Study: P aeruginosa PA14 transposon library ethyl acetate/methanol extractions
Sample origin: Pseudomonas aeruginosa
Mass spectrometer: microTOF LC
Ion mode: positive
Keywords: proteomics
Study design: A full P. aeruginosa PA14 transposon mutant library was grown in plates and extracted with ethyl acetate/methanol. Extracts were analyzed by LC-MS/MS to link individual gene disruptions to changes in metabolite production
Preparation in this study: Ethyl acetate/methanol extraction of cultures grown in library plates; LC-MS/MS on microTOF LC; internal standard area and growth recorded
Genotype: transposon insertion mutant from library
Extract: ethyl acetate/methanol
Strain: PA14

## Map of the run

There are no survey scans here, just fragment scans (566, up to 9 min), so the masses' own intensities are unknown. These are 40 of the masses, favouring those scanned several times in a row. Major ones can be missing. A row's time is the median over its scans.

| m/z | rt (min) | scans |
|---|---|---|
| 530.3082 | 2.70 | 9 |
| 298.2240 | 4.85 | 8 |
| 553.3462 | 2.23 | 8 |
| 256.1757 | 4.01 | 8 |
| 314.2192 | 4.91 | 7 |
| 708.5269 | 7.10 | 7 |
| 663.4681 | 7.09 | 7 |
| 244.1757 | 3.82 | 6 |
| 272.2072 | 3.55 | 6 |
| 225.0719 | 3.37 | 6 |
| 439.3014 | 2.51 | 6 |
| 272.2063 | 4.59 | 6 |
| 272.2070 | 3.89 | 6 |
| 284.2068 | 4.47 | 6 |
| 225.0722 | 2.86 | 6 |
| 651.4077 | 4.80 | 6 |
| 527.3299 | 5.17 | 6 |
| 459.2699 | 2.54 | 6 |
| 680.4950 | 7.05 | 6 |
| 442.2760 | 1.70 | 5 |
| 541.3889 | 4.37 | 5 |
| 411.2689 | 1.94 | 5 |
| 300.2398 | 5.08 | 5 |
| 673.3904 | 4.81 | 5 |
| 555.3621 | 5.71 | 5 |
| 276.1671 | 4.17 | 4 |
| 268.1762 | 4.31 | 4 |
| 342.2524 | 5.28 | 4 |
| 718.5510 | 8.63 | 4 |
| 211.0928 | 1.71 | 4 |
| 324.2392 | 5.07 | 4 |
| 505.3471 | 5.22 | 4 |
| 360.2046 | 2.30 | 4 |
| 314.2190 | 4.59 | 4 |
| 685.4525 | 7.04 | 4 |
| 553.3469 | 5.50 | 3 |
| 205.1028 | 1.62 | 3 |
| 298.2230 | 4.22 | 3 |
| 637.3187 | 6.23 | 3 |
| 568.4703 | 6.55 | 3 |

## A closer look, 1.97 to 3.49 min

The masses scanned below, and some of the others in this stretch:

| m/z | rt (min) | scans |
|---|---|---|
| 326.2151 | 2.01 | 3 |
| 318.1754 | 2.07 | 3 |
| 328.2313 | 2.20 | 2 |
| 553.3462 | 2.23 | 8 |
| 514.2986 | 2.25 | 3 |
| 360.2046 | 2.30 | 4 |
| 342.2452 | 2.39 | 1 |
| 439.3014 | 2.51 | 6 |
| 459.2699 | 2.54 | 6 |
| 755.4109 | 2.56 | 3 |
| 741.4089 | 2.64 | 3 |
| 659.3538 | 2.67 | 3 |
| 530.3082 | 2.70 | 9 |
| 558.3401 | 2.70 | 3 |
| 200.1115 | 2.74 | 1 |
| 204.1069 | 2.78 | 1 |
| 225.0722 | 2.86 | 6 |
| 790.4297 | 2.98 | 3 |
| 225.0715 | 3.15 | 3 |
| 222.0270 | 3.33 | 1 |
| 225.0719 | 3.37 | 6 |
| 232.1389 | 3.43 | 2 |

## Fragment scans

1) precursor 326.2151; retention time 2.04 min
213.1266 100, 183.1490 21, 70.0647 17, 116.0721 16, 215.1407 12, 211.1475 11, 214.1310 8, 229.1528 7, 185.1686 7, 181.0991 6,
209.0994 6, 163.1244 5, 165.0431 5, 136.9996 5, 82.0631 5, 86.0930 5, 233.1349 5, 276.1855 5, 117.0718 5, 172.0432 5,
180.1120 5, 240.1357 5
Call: Best ion formula, uncertain: C21H28NO2+. A better scan would help confirm this.
Peak formulas, by exact mass: 70.0647 C4H8N+ | 116.0721 C5H10NO2+ | 117.0718 C9H9+ | 181.0991 C14H13+ | 211.1475 C16H19+ | 213.1266 C15H17O+ | 215.1407 C15H19O+ | 233.1349 C18H17+ | 240.1357 C16H18NO+

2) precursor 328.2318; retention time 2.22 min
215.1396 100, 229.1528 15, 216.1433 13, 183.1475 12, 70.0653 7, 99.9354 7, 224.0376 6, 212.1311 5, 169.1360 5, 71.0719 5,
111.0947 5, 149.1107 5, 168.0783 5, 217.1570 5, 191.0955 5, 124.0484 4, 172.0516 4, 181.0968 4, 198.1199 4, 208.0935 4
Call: Best ion formula, uncertain: C14H34NO7+. This spectrum alone may not be enough to confirm it. Much of the strong signal is not assigned to this ion.

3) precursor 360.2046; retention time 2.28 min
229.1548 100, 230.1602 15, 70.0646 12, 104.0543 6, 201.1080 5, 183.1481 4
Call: Best ion formula, uncertain: C17H30NO7+. This spectrum alone may not be enough to confirm it. Much of the strong signal is not assigned to this ion.

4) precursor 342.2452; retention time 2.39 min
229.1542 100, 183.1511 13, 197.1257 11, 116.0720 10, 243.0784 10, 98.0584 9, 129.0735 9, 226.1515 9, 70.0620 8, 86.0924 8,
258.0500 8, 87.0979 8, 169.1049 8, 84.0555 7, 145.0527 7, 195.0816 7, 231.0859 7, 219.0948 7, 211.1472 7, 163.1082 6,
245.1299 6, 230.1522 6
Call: Best ion formula, uncertain: C22H32NO2+. A better scan would help confirm this. Much of the strong signal is not assigned to this ion.

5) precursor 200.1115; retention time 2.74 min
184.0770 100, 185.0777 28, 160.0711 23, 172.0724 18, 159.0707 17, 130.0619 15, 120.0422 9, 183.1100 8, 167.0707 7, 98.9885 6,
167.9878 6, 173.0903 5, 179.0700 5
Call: Probably not a sample metabolite as such: calcium adduct ion, CaC9H20O2+.

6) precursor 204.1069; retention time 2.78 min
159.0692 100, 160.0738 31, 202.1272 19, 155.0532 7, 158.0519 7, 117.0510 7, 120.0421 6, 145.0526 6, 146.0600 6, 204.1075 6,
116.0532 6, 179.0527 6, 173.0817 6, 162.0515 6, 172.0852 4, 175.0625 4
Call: Probably not a sample metabolite as such: calcium adduct ion, CaC11H18N+. A better scan would help confirm this.

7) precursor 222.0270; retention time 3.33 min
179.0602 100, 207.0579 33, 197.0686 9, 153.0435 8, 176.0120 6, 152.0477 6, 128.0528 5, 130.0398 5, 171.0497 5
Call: Probably not a sample metabolite as such: calcium adduct ion, CaC9H12NOS+. A better scan would help confirm this.

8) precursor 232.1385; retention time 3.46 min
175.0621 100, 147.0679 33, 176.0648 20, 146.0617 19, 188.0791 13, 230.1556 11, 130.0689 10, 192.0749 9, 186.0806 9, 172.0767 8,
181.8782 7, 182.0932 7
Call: Probably not a sample metabolite as such: calcium adduct ion, CaC13H22N+. A better scan would help confirm this.

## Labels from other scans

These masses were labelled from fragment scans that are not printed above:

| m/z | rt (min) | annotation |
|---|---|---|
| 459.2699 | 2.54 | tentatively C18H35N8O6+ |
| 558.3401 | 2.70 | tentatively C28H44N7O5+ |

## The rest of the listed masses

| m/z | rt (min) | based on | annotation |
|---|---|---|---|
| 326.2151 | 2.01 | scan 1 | tentatively C21H28NO2+ |
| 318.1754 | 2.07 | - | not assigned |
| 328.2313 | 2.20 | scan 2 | tentatively C14H34NO7+ (the spectrum may be mixed) |
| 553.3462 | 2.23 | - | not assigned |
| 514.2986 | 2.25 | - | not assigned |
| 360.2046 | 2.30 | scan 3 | tentatively C17H30NO7+ (the spectrum may be mixed) |
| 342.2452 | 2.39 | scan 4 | tentatively C22H32NO2+ (the spectrum may be mixed) |
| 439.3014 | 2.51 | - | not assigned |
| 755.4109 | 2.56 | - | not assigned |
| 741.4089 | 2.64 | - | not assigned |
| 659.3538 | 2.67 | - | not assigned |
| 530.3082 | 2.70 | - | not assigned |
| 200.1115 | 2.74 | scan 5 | probably a calcium adduct ion |
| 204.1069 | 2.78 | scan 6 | probably a calcium adduct ion |
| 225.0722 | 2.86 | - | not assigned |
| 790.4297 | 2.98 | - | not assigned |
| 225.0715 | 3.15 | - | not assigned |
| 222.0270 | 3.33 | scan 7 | probably a calcium adduct ion |
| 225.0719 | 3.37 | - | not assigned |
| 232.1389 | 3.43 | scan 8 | probably a calcium adduct ion |